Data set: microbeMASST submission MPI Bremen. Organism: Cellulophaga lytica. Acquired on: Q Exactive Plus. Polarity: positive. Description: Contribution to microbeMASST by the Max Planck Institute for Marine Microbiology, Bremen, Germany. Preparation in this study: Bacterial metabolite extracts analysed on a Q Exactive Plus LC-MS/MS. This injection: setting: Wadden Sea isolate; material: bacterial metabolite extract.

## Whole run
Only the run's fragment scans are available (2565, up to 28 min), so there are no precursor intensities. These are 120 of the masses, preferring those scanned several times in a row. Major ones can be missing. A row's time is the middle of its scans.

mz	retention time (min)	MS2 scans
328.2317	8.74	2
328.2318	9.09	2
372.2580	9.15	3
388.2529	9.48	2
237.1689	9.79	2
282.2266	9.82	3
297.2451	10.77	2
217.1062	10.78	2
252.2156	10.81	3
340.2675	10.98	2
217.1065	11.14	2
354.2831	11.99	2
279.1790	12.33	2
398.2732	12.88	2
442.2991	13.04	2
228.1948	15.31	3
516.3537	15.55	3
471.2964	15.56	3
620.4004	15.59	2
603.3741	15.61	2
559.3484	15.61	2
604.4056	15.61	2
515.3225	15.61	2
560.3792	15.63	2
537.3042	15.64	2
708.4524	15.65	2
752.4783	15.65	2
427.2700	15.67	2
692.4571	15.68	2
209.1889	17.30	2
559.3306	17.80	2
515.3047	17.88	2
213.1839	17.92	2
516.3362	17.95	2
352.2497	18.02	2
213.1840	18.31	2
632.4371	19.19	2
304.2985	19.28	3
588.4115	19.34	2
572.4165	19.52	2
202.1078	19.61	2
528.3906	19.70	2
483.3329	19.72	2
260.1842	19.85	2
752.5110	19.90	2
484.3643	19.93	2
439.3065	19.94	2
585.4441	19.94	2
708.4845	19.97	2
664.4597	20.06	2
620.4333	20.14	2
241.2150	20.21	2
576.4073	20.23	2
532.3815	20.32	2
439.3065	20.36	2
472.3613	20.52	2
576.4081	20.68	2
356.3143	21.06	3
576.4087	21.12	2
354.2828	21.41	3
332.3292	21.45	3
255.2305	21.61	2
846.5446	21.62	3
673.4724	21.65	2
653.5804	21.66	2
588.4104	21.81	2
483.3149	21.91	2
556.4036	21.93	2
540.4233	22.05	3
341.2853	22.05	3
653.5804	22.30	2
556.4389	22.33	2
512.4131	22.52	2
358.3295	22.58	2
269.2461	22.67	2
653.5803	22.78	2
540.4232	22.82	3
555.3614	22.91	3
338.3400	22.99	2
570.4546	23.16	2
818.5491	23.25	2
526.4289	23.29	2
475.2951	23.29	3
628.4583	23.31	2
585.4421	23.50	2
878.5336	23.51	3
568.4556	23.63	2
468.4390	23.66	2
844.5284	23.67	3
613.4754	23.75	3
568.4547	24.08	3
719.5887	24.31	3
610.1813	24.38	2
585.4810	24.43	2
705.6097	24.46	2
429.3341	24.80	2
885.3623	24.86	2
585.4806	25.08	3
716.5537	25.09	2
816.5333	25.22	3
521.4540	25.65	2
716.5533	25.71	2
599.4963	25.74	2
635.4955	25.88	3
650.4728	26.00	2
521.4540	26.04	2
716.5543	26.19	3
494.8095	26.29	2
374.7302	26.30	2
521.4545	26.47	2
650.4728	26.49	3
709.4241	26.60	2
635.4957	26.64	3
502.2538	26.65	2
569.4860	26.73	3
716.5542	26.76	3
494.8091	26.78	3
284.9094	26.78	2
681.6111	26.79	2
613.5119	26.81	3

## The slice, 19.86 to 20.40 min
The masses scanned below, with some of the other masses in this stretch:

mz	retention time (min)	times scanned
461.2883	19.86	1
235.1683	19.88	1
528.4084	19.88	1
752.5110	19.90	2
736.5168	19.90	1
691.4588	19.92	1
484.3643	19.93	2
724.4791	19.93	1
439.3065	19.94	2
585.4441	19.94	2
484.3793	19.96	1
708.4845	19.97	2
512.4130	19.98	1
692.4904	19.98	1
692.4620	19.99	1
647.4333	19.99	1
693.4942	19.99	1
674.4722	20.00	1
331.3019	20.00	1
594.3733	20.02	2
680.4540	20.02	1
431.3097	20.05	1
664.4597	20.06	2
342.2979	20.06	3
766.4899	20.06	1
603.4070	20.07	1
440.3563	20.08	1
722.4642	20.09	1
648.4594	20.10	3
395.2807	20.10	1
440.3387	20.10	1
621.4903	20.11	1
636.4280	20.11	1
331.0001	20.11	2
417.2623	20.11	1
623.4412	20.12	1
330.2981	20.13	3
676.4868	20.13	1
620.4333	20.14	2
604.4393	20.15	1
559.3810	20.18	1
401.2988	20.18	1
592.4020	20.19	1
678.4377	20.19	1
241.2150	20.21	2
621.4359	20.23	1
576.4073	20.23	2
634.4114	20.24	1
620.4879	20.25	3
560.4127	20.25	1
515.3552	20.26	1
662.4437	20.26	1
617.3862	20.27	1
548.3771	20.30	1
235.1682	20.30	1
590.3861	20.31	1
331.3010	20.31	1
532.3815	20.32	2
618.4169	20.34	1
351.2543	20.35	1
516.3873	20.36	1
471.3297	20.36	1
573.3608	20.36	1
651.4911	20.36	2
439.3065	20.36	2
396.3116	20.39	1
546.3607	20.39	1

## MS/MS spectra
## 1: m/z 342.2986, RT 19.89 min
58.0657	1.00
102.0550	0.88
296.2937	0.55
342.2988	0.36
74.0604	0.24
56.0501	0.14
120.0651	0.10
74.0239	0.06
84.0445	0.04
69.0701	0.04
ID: Likely formula C20H39NO3 ([M+H]+, ion C20H40NO3+). Estimated probability 0.86. Likely class: Carboxylic acids and derivatives.
Peaks:
  342.2988: C20H40NO3+ (precursor)
  296.2937: C19H38NO+ (loss of CH2O2)
  120.0651: C4H10NO3+
  102.0550: C4H8NO2+
  84.0445: C4H6NO+
  74.0604: C3H8NO+
  74.0239: C2H4NO2+
  58.0657: C3H8N+
  56.0501: C3H6N+

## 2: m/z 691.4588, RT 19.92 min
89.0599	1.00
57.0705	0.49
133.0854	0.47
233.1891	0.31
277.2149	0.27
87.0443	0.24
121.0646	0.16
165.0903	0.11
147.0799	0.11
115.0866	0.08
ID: Tentatively Octoxynol-11, CC(C)(C)CC(C)(C)c1ccc(OCCOCCOCCOCCOCCOCCOCCOCCOCCOCCOCCO)cc1 (C36H66O12, [M+H]+). Estimated probability 0.53. Likely class: Benzene and substituted derivatives.
Candidates for C36H66O12 [M+H]+, with the chance of each:
  Octoxynol-11, CC(C)(C)CC(C)(C)c1ccc(OCCOCCOCCOCCOCCOCCOCCOCCOCCOCCOCCO)cc1 (0.53)
  CCCCCCCCc1ccc(OCCOCCOCCOCCOCCOCCOCCOCCOCCOCCOCCO)cc1 (0.05)
  other (0.42)
Peaks:
  277.2149: C18H29O2+
  233.1891: C16H25O+
  165.0903: C10H13O2+
  147.0799: C10H11O+
  133.0854: C6H13O3+
  121.0646: C8H9O+
  89.0599: C4H9O2+
  87.0443: C4H7O2+
  57.0705: C4H9+

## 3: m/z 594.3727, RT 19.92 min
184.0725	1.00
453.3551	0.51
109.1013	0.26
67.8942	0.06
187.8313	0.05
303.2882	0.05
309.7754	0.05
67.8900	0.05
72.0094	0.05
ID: Composition C29H57NO9P+; not identified further. Estimated probability 1.00. Likely class: Glycerophospholipids.
Peaks:
  303.2882: C18H39O3+
  184.0725: C5H15NO4P+
  109.1013: C8H13+

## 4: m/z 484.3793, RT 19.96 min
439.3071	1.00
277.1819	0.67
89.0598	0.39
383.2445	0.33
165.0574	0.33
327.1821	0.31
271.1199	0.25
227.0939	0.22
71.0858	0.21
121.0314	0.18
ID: By mass alone: 89.0598 C4H9O2+, 71.0858 C5H11+. No formula scored well. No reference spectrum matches.

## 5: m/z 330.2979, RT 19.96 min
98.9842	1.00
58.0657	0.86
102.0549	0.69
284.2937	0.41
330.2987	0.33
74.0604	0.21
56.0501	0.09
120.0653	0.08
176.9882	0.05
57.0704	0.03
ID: Likely formula C19H39NO3 ([M+H]+, ion C19H40NO3+). Estimated probability 0.99. Likely class: Carboxylic acids and derivatives.
Peaks:
  330.2987: C19H40NO3+ (precursor)
  284.2937: C18H38NO+ (loss of CH2O2)
  120.0653: C4H10NO3+
  102.0549: C4H8NO2+
  74.0604: C3H8NO+
  58.0657: C3H8N+
  56.0501: C3H6N+

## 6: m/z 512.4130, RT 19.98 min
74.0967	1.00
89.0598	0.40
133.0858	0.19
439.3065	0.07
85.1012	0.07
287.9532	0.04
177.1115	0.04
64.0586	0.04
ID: Tentative composition C26H58NO8+. Estimated probability 0.89. Likely class: Organooxygen compounds.
Peaks:
  133.0858: C6H13O3+
  89.0598: C4H9O2+
  85.1012: C6H13+

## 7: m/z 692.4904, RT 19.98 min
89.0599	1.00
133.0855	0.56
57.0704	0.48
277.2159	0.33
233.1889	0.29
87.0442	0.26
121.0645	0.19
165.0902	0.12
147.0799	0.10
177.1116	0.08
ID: By mass alone: 133.0855 C6H13O3+, 121.0645 C8H9O+, 89.0599 C4H9O2+, 87.0442 C4H7O2+. No formula scored well. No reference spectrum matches.

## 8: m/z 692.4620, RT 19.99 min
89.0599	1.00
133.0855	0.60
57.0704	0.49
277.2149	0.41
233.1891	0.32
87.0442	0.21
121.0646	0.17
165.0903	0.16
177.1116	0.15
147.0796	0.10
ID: Tentative composition C36H67O12+. What was isolated is the M+1 isotope of that ion. Estimated probability 0.87.

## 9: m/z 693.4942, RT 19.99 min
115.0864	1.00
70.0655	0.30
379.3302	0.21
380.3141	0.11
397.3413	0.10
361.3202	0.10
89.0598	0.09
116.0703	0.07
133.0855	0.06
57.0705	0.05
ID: By mass alone: 133.0855 C6H13O3+, 116.0703 C5H10NO2+, 115.0864 C5H11N2O+, 89.0598 C4H9O2+, 70.0655 C4H8N+. No formula scored well. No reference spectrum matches.

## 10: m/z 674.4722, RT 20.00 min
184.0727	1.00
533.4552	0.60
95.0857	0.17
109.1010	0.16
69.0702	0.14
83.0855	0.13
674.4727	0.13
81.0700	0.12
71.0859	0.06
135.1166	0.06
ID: Composition C36H69NO8P+; not identified further. Estimated probability 0.98. Likely class: Glycerophospholipids.
Peaks:
  674.4727: C36H69NO8P+ (precursor)
  533.4552: C34H61O4+
  184.0727: C5H15NO4P+
  135.1166: C10H15+
  109.1010: C8H13+
  95.0857: C7H11+
  83.0855: C6H11+
  81.0700: C6H9+
  71.0859: C5H11+
  69.0702: C5H9+

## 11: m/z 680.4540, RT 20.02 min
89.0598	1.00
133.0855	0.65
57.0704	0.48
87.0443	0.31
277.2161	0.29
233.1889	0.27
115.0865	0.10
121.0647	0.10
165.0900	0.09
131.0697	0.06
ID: Tentative composition C34H66NO12+. Estimated probability 0.58.
Peaks:
  277.2161: C18H29O2+
  233.1889: C16H25O+
  165.0900: C10H13O2+
  133.0855: C6H13O3+
  131.0697: C6H11O3+
  121.0647: C8H9O+
  89.0598: C4H9O2+
  87.0443: C4H7O2+
  57.0704: C4H9+

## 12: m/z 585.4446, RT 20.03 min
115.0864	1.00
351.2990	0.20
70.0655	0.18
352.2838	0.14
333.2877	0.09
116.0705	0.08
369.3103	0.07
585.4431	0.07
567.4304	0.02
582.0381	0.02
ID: Likely formula C32H60N2O7 ([M+H]+, ion C32H61N2O7+). Estimated probability 0.76. Likely class: Carboxylic acids and derivatives.
Peaks:
  585.4431: C32H61N2O7+ (precursor)
  369.3103: C21H41N2O3+
  352.2838: C21H38NO3+
  351.2990: C21H39N2O2+
  116.0705: C5H10NO2+
  115.0864: C5H11N2O+
  70.0655: C4H8N+

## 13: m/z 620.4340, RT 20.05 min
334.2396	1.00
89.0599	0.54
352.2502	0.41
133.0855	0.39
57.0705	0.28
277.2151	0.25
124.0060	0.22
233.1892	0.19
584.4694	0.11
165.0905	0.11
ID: Tentative composition C32H62NO10+. Estimated probability 0.81.
Peaks:
  277.2151: C18H29O2+
  233.1892: C16H25O+
  165.0905: C10H13O2+
  133.0855: C6H13O3+
  89.0599: C4H9O2+
  57.0705: C4H9+

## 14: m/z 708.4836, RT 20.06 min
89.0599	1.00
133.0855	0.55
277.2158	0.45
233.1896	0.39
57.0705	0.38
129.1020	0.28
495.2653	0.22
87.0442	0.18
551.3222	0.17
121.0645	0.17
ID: Comes out with scan 2, and together they fit one molecule, C36H66O12, as [M+H]+ there and [M+NH4]+ here. So this ion is probably C36H70NO12+.
Peaks:
  277.2158: C18H29O2+
  233.1896: C16H25O+
  133.0855: C6H13O3+
  121.0645: C8H9O+
  89.0599: C4H9O2+
  87.0442: C4H7O2+
  57.0705: C4H9+

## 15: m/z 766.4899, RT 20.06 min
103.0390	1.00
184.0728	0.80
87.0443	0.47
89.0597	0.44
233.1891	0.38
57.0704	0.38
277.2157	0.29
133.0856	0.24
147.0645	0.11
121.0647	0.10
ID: By mass alone: 133.0856 C6H13O3+, 121.0647 C8H9O+, 103.0390 C4H7O3+, 89.0597 C4H9O2+, 87.0443 C4H7O2+. No formula scored well. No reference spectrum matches.

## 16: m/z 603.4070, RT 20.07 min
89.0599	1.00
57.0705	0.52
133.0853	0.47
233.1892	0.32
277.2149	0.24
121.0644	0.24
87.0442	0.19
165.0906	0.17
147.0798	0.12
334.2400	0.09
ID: Tentatively Igepal CA, CC(C)(C)CC(C)(C)c1ccc(OCCOCCOCCOCCOCCOCCOCCOCCOCCO)cc1 (C32H58O10, [M+H]+). Estimated probability 0.56. Likely class: Benzene and substituted derivatives.
Candidates for C32H58O10 [M+H]+, with the chance of each:
  Igepal CA, CC(C)(C)CC(C)(C)c1ccc(OCCOCCOCCOCCOCCOCCOCCOCCOCCO)cc1 (0.56)
  other (0.44)
Peaks:
  277.2149: C18H29O2+
  233.1892: C16H25O+
  165.0906: C10H13O2+
  147.0798: C10H11O+
  133.0853: C6H13O3+
  121.0644: C8H9O+
  89.0599: C4H9O2+
  87.0442: C4H7O2+
  57.0705: C4H9+

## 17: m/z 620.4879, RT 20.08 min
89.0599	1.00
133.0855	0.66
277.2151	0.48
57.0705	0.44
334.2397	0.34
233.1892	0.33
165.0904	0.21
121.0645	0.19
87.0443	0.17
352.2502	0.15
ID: Likely formula C34H69NO6S ([M+H]+, ion C34H70NO6S+). Estimated probability 0.89. Likely class: Fatty Acyls. A better scan would help confirm this.
Candidates for C34H69NO6S [M+H]+, with the chance of each:
  Sulfobacin A, CC(C)CCCCCCCCCCCC(O)CC(=O)NC(CS(=O)(=O)O)C(O)CCCCCCCCCCCC(C)C (0.44)
  CCCCCCCCCCCCCCCC(O)C(=O)NC(CS(=O)(=O)O)C(O)CCCCCCCCCCCCCC (0.07)
  other (0.49)
Peaks:
  352.2502: C17H38NO4S+
  334.2397: C17H36NO3S+
  277.2151: C18H29O2+
  233.1892: C16H25O+
  165.0904: C10H13O2+
  121.0645: C8H9O+
  87.0443: C4H7O2+
  57.0705: C4H9+

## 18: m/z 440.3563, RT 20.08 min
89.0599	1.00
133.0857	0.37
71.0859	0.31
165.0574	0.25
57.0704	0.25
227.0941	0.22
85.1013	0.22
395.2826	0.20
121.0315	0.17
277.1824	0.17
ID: Tentatively CCCCCCCCCCOCCOCCOCCOCCOCCOCCO or a related isomer (C22H46O7, [M+NH4]+). Estimated probability 0.52. Likely class: Organooxygen compounds.
Candidates for C22H46O7 [M+NH4]+, with the chance of each:
  CCCCCCCCCCOCCOCCOCCOCCOCCOCCO (0.40)
  other (0.60)
Peaks:
  133.0857: C6H13O3+
  89.0599: C4H9O2+
  85.1013: C6H13+
  71.0859: C5H11+
  57.0704: C4H9+

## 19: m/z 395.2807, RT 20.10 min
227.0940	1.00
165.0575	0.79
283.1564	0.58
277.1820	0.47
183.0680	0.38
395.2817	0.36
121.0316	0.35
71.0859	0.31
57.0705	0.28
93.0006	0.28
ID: By mass alone: 71.0859 C5H11+. Ranked ion formulas (unconfirmed): C20H43O5S+, score 0.19. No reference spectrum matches.

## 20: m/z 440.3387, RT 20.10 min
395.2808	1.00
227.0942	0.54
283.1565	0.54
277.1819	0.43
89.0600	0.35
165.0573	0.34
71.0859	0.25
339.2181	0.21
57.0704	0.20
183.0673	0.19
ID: By mass alone: 89.0600 C4H9O2+, 71.0859 C5H11+. No formula scored well. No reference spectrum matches.

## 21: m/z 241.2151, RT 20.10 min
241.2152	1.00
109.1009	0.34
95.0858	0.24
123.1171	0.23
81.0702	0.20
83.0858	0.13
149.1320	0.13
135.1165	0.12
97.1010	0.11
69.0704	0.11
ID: Composition C15H29O2+; not identified further. Estimated probability 0.99.
Peaks:
  241.2152: C15H29O2+ (precursor)
  123.1171: C9H15+
  109.1009: C8H13+
  97.1010: C7H13+
  95.0858: C7H11+
  83.0858: C6H11+
  81.0702: C6H9+
  69.0704: C5H9+

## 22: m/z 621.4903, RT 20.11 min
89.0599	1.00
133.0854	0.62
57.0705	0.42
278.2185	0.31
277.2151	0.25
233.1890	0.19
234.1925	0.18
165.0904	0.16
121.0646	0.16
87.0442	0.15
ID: Tentative composition C34H70NO6S+. Estimated probability 0.89. Likely class: Fatty Acyls. What was isolated is the M+1 isotope of that ion.

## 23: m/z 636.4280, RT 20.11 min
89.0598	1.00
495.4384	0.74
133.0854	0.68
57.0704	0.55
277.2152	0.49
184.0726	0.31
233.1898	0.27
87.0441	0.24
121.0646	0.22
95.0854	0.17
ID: Ranked ion formulas (unconfirmed): C32H62NO11+, score 0.67. If C32H62NO11+: fragment formulas: 495.4384 C31H59O4+, 277.2152 C18H29O2+, 233.1898 C16H25O+, 133.0854 C6H13O3+, 121.0646 C8H9O+, 95.0854 C7H11+, 89.0598 C4H9O2+, 87.0441 C4H7O2+, 57.0704 C4H9+. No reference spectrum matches.

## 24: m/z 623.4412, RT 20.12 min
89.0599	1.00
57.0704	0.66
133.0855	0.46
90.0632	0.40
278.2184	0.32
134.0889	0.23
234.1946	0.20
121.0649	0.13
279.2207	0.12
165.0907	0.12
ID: By mass alone: 133.0855 C6H13O3+, 121.0649 C8H9O+, 89.0599 C4H9O2+. No formula scored well. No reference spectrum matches.

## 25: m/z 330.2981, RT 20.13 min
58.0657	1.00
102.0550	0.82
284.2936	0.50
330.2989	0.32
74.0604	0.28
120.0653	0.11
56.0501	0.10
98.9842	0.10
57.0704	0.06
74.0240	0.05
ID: Likely formula C19H39NO3 ([M+H]+, ion C19H40NO3+). Estimated probability 0.99. Likely class: Carboxylic acids and derivatives.
Peaks:
  330.2989: C19H40NO3+ (precursor)
  284.2936: C18H38NO+ (loss of CH2O2)
  120.0653: C4H10NO3+
  102.0550: C4H8NO2+
  74.0604: C3H8NO+
  74.0240: C2H4NO2+
  58.0657: C3H8N+
  57.0704: C4H9+
  56.0501: C3H6N+

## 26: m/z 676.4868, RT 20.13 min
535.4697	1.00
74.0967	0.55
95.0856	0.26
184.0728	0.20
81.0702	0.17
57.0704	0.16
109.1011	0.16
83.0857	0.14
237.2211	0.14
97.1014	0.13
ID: Composition C36H71NO8P+; not identified further. Estimated probability 1.00. Likely class: Glycerophospholipids.
Peaks:
  535.4697: C34H63O4+
  237.2211: C16H29O+
  184.0728: C5H15NO4P+
  109.1011: C8H13+
  97.1014: C7H13+
  95.0856: C7H11+
  83.0857: C6H11+
  81.0702: C6H9+
  74.0967: C4H12N+
  57.0704: C4H9+

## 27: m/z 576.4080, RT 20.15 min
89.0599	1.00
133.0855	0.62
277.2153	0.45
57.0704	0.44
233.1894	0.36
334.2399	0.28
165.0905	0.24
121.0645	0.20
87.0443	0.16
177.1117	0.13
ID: Tentatively Anapoe-X-114, CC(C)(C)CC(C)(C)c1ccc(OCCOCCOCCOCCOCCOCCOCCOCCO)cc1 (C30H54O9, [M+NH4]+). Estimated probability 0.52.
Candidates for C30H54O9 [M+NH4]+, with the chance of each:
  Anapoe-X-114, CC(C)(C)CC(C)(C)c1ccc(OCCOCCOCCOCCOCCOCCOCCOCCO)cc1 (0.52)
  CCCCCCCCc1ccc(OCCOCCOCCOCCOCCOCCOCCOCCO)cc1 (0.11)
  other (0.37)
Peaks:
  277.2153: C18H29O2+
  233.1894: C16H25O+
  177.1117: C8H17O4+
  165.0905: C10H13O2+
  133.0855: C6H13O3+
  121.0645: C8H9O+
  89.0599: C4H9O2+
  87.0443: C4H7O2+
  57.0704: C4H9+

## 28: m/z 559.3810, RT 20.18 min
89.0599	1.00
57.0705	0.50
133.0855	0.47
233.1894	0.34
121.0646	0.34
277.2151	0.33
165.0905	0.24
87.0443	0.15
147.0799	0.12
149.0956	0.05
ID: Elutes with scan 27, and together they fit one molecule, C30H54O9, as [M+NH4]+ there and [M+H]+ here. Likely Anapoe-X-114, CC(C)(C)CC(C)(C)c1ccc(OCCOCCOCCOCCOCCOCCOCCOCCO)cc1 (C30H54O9, [M+H]+). Estimated probability 0.70. Likely class: Benzene and substituted derivatives.
Candidates for C30H54O9 [M+H]+, with the chance of each:
  Anapoe-X-114, CC(C)(C)CC(C)(C)c1ccc(OCCOCCOCCOCCOCCOCCOCCOCCO)cc1 (0.70)
  other (0.30)
Peaks:
  277.2151: C18H29O2+
  233.1894: C16H25O+
  165.0905: C10H13O2+
  149.0956: C10H13O+
  147.0799: C10H11O+
  133.0855: C6H13O3+
  121.0646: C8H9O+
  89.0599: C4H9O2+
  87.0443: C4H7O2+
  57.0705: C4H9+

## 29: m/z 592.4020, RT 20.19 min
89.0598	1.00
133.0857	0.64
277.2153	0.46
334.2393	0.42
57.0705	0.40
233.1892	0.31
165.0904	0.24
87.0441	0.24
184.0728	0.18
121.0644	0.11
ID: Tentative composition C30H58NO10+. Estimated probability 0.67.
Peaks:
  277.2153: C18H29O2+
  233.1892: C16H25O+
  165.0904: C10H13O2+
  133.0857: C6H13O3+
  121.0644: C8H9O+
  89.0598: C4H9O2+
  87.0441: C4H7O2+
  57.0705: C4H9+

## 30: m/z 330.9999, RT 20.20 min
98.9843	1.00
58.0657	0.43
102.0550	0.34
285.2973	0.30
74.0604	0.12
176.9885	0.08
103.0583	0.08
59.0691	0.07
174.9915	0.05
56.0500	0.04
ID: By mass alone: 102.0550 C4H8NO2+, 74.0604 C3H8NO+. No formula scored well. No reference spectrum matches.

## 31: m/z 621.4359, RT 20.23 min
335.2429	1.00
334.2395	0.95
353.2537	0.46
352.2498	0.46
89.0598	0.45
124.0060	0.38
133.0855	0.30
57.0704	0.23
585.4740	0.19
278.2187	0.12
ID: Likely formula C32H58O10 ([M+NH4]+, ion C32H62NO10+). What was isolated is the M+1 isotope of that ion. Estimated probability 0.87.

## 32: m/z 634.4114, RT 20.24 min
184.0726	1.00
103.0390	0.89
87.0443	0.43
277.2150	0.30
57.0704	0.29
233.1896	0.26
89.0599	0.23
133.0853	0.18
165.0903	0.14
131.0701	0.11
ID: By mass alone: 131.0701 C6H11O3+, 103.0390 C4H7O3+, 89.0599 C4H9O2+, 87.0443 C4H7O2+. No formula scored well. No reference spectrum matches.

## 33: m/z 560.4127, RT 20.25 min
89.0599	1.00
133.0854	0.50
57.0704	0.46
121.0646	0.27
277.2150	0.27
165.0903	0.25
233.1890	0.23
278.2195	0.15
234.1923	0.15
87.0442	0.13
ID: Tentatively CCOCCOCCOCCOCCOCCOCCOCCOc1ccc(C(C)(C)CC(C)(C)C)cc1 (C30H54O8, [M+NH4]+). Estimated probability 0.54. Likely class: Benzene and substituted derivatives.
Candidates for C30H54O8 [M+NH4]+, with the chance of each:
  CCOCCOCCOCCOCCOCCOCCOCCOc1ccc(C(C)(C)CC(C)(C)C)cc1 (0.54)
  other (0.46)
Peaks:
  277.2150: C18H29O2+
  233.1890: C16H25O+
  165.0903: C10H13O2+
  121.0646: C8H9O+
  87.0442: C4H7O2+
  57.0704: C4H9+

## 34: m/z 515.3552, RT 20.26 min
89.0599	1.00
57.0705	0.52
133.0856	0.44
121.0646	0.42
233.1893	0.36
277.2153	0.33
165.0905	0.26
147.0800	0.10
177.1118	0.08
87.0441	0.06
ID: Likely CC(C)(C)CC(C)(C)c1ccc(OCCOCCOCCOCCOCCOCCOCCO)cc1 (C28H50O8, [M+H]+). Estimated probability 0.72. Likely class: Benzene and substituted derivatives.
Candidates for C28H50O8 [M+H]+, with the chance of each:
  CC(C)(C)CC(C)(C)c1ccc(OCCOCCOCCOCCOCCOCCOCCO)cc1 (0.72)
  other (0.28)
Peaks:
  277.2153: C18H29O2+
  233.1893: C16H25O+
  165.0905: C10H13O2+
  147.0800: C10H11O+
  121.0646: C8H9O+
  87.0441: C4H7O2+
  57.0705: C4H9+

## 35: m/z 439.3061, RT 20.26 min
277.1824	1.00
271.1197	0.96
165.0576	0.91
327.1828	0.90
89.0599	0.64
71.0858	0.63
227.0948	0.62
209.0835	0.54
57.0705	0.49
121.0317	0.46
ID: By mass alone: 89.0599 C4H9O2+, 71.0858 C5H11+. Ranked ion formulas (unconfirmed): C22H47O6S+, score 0.12. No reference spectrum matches.

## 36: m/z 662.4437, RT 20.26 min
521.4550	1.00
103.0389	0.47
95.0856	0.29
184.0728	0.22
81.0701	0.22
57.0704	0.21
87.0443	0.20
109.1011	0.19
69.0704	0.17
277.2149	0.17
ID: Likely formula C34H60O11 ([M+NH4]+, ion C34H64NO11+). A better scan would help confirm this. Estimated probability 0.81.
Peaks:
  521.4550: C33H61O4+
  277.2149: C18H29O2+
  109.1011: C8H13+
  103.0389: C4H7O3+
  95.0856: C7H11+
  87.0443: C4H7O2+
  81.0701: C6H9+
  69.0704: C5H9+
  57.0704: C4H9+

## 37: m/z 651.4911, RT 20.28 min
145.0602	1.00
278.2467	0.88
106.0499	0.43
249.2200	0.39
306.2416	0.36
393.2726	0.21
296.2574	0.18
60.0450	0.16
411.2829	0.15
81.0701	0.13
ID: Likely formula C37H66N2O7 ([M+H]+, ion C37H67N2O7+). Estimated probability 0.91. Likely class: Carboxylic acids and derivatives.
Peaks:
  306.2416: C19H32NO2+
  296.2574: C18H34NO2+
  278.2467: C18H32NO+
  249.2200: C17H29O+
  145.0602: C5H9N2O3+
  106.0499: C3H8NO3+
  81.0701: C6H9+
  60.0450: C2H6NO+

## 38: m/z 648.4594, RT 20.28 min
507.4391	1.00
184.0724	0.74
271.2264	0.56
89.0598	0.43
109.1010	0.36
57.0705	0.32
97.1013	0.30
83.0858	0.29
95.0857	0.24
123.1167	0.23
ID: Composition C34H67NO8P+; not identified further. Estimated probability 1.00. Likely class: Glycerophospholipids.
Peaks:
  507.4391: C32H59O4+
  271.2264: C16H31O3+
  184.0724: C5H15NO4P+
  123.1167: C9H15+
  109.1010: C8H13+
  97.1013: C7H13+
  95.0857: C7H11+
  83.0858: C6H11+
  57.0705: C4H9+

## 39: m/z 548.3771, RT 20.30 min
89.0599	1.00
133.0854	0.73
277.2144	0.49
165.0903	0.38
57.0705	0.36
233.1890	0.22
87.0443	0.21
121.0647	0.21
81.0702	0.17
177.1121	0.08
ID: Likely formula C28H50O9 ([M+NH4]+, ion C28H54NO9+). Estimated probability 0.83.
Peaks:
  233.1890: C16H25O+
  177.1121: C8H17O4+
  165.0903: C10H13O2+
  133.0854: C6H13O3+
  121.0647: C8H9O+
  89.0599: C4H9O2+
  87.0443: C4H7O2+
  81.0702: C6H9+
  57.0705: C4H9+

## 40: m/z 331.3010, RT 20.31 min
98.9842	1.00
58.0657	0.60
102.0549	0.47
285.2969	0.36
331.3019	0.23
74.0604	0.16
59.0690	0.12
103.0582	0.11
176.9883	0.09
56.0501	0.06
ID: Tentative composition C19H40NO3+. What was isolated is the M+1 isotope of that ion.

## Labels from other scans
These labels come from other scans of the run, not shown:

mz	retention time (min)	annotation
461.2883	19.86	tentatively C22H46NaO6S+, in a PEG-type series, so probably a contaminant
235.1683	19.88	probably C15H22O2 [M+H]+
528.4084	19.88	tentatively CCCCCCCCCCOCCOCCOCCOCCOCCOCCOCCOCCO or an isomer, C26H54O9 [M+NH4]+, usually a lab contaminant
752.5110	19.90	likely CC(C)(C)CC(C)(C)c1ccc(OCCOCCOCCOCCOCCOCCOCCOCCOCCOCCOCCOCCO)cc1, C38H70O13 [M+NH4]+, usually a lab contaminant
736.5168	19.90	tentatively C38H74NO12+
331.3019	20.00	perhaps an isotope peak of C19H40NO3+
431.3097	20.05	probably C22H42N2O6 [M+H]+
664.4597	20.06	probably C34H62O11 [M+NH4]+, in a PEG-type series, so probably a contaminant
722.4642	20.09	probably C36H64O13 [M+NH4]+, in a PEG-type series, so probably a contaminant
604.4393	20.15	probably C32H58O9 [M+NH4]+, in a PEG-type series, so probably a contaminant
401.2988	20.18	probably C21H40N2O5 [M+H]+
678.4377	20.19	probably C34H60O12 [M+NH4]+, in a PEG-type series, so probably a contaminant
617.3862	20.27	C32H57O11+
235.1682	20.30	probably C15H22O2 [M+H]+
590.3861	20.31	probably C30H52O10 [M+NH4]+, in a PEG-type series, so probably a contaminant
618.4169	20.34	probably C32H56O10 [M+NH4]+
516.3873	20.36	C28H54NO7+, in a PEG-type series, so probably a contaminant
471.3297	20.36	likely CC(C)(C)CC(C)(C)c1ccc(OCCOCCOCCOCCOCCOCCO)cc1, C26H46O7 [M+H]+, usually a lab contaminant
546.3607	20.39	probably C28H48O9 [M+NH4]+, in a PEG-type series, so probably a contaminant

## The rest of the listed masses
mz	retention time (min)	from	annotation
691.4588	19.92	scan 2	tentatively Octoxynol-11, C36H66O12 [M+H]+, usually a lab contaminant
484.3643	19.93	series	likely an ethoxylated polymer, in a series with steps of C2H4O
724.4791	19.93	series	likely an ethoxylated polymer, in a series with steps of C2H4O
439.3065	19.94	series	likely an ethoxylated polymer, in a series with steps of C2H4O
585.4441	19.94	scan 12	probably C32H60N2O7 [M+H]+
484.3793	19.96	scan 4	no label
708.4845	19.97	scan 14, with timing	probably [M+NH4]+ of the molecule that gives 691.4588 (tentatively Octoxynol-11), usually a lab contaminant
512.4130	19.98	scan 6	tentatively C26H58NO8+
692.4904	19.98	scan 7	no label
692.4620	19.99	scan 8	perhaps an isotope peak of C36H67O12+
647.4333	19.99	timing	probably [M+H]+ of the molecule that gives 664.4597 (C34H62O11), in a PEG-type series, so probably a contaminant
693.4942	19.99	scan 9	no label
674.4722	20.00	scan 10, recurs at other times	C36H69NO8P+ (perhaps background, or a peak's tail)
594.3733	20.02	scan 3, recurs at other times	C29H57NO9P+ (perhaps background, or a peak's tail)
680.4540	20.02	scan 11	tentatively C34H66NO12+, in a PEG-type series, so probably a contaminant
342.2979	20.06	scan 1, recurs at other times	probably C20H39NO3 [M+H]+ (perhaps background, or a peak's tail)
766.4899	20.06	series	likely an ethoxylated polymer, in a series with steps of C2H4O
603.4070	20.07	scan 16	tentatively Igepal CA, C32H58O10 [M+H]+, usually a lab contaminant
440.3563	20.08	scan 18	tentatively CCCCCCCCCCOCCOCCOCCOCCOCCOCCO or an isomer, C22H46O7 [M+NH4]+, usually a lab contaminant
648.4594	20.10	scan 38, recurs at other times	C34H67NO8P+ (perhaps background, or a peak's tail)
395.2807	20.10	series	likely an ethoxylated polymer, in a series with steps of C2H4O
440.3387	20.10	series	likely an ethoxylated polymer, in a series with steps of C2H4O
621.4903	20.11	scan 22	perhaps an isotope peak of C34H70NO6S+
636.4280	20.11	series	likely an ethoxylated polymer, in a series with steps of C2H4O
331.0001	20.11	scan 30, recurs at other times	no label (perhaps background, or a peak's tail)
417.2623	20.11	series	likely an ethoxylated polymer, in a series with steps of C2H4O
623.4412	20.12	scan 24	no label
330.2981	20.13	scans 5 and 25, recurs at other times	probably C19H39NO3 [M+H]+ (perhaps background, or a peak's tail)
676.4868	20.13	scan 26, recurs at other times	C36H71NO8P+ (perhaps background, or a peak's tail)
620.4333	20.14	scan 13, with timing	probably [M+NH4]+ of the molecule that gives 603.4070 (tentatively Igepal CA), usually a lab contaminant
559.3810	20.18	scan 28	likely Anapoe-X-114, C30H54O9 [M+H]+, usually a lab contaminant
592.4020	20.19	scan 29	tentatively C30H58NO10+, in a PEG-type series, so probably a contaminant
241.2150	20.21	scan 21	C15H29O2+
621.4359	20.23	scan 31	perhaps an isotope peak of C32H62NO10+
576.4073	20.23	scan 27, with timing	probably [M+NH4]+ of the molecule that gives 559.3810 (likely Anapoe-X-114), usually a lab contaminant
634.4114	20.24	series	likely an ethoxylated polymer, in a series with steps of C2H4O
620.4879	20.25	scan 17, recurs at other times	probably C34H69NO6S [M+H]+ (perhaps background, or a peak's tail)
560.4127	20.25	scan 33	tentatively CCOCCOCCOCCOCCOCCOCCOCCOc1ccc(C(C)(C)CC(C)(C)C)cc1, C30H54O8 [M+NH4]+, usually a lab contaminant
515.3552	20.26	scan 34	likely CC(C)(C)CC(C)(C)c1ccc(OCCOCCOCCOCCOCCOCCOCCO)cc1, C28H50O8 [M+H]+, usually a lab contaminant
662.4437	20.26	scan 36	probably C34H60O11 [M+NH4]+
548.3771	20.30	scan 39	probably C28H50O9 [M+NH4]+, in a PEG-type series, so probably a contaminant
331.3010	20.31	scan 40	perhaps an isotope peak of C19H40NO3+
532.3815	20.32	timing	probably [M+NH4]+ of the molecule that gives 515.3552 (C28H50O8), usually a lab contaminant
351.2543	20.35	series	likely an ethoxylated polymer, in a series with steps of C2H4O
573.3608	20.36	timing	probably [M+H]+ of the molecule that gives 590.3861 (C30H52O10), in a PEG-type series, so probably a contaminant
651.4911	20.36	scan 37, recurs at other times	probably C37H66N2O7 [M+H]+ (perhaps background, or a peak's tail)
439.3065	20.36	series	likely an ethoxylated polymer, in a series with steps of C2H4O
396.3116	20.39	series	likely an ethoxylated polymer, in a series with steps of C2H4O

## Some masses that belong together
- At 19.92 min, 2 masses probably come from one molecule, tentatively Octoxynol-11 (C36H66O12), usually a lab contaminant: 691.4588 [M+H]+ and 708.4845 [M+NH4]+.
- At 20.06 min, 2 masses probably come from one molecule, C34H62O11, in a PEG-type series, so probably a contaminant: 664.4597 [M+NH4]+ and 647.4333 [M+H]+.
- At 20.07 min, 2 masses probably come from one molecule, tentatively Igepal CA (C32H58O10), usually a lab contaminant: 603.4070 [M+H]+ and 620.4333 [M+NH4]+.
- At 20.18 min, 2 masses probably come from one molecule, likely Anapoe-X-114 (C30H54O9), usually a lab contaminant: 559.3810 [M+H]+ and 576.4073 [M+NH4]+.
- At 20.26 min, 2 masses probably come from one molecule, likely CC(C)(C)CC(C)(C)c1ccc(OCCOCCOCCOCCOCCOCCOCCO)cc1 (C28H50O8), usually a lab contaminant: 515.3552 [M+H]+ and 532.3815 [M+NH4]+.
- At 20.31 min, 2 masses probably come from one molecule, C30H52O10, in a PEG-type series, so probably a contaminant: 590.3861 [M+NH4]+ and 573.3608 [M+H]+.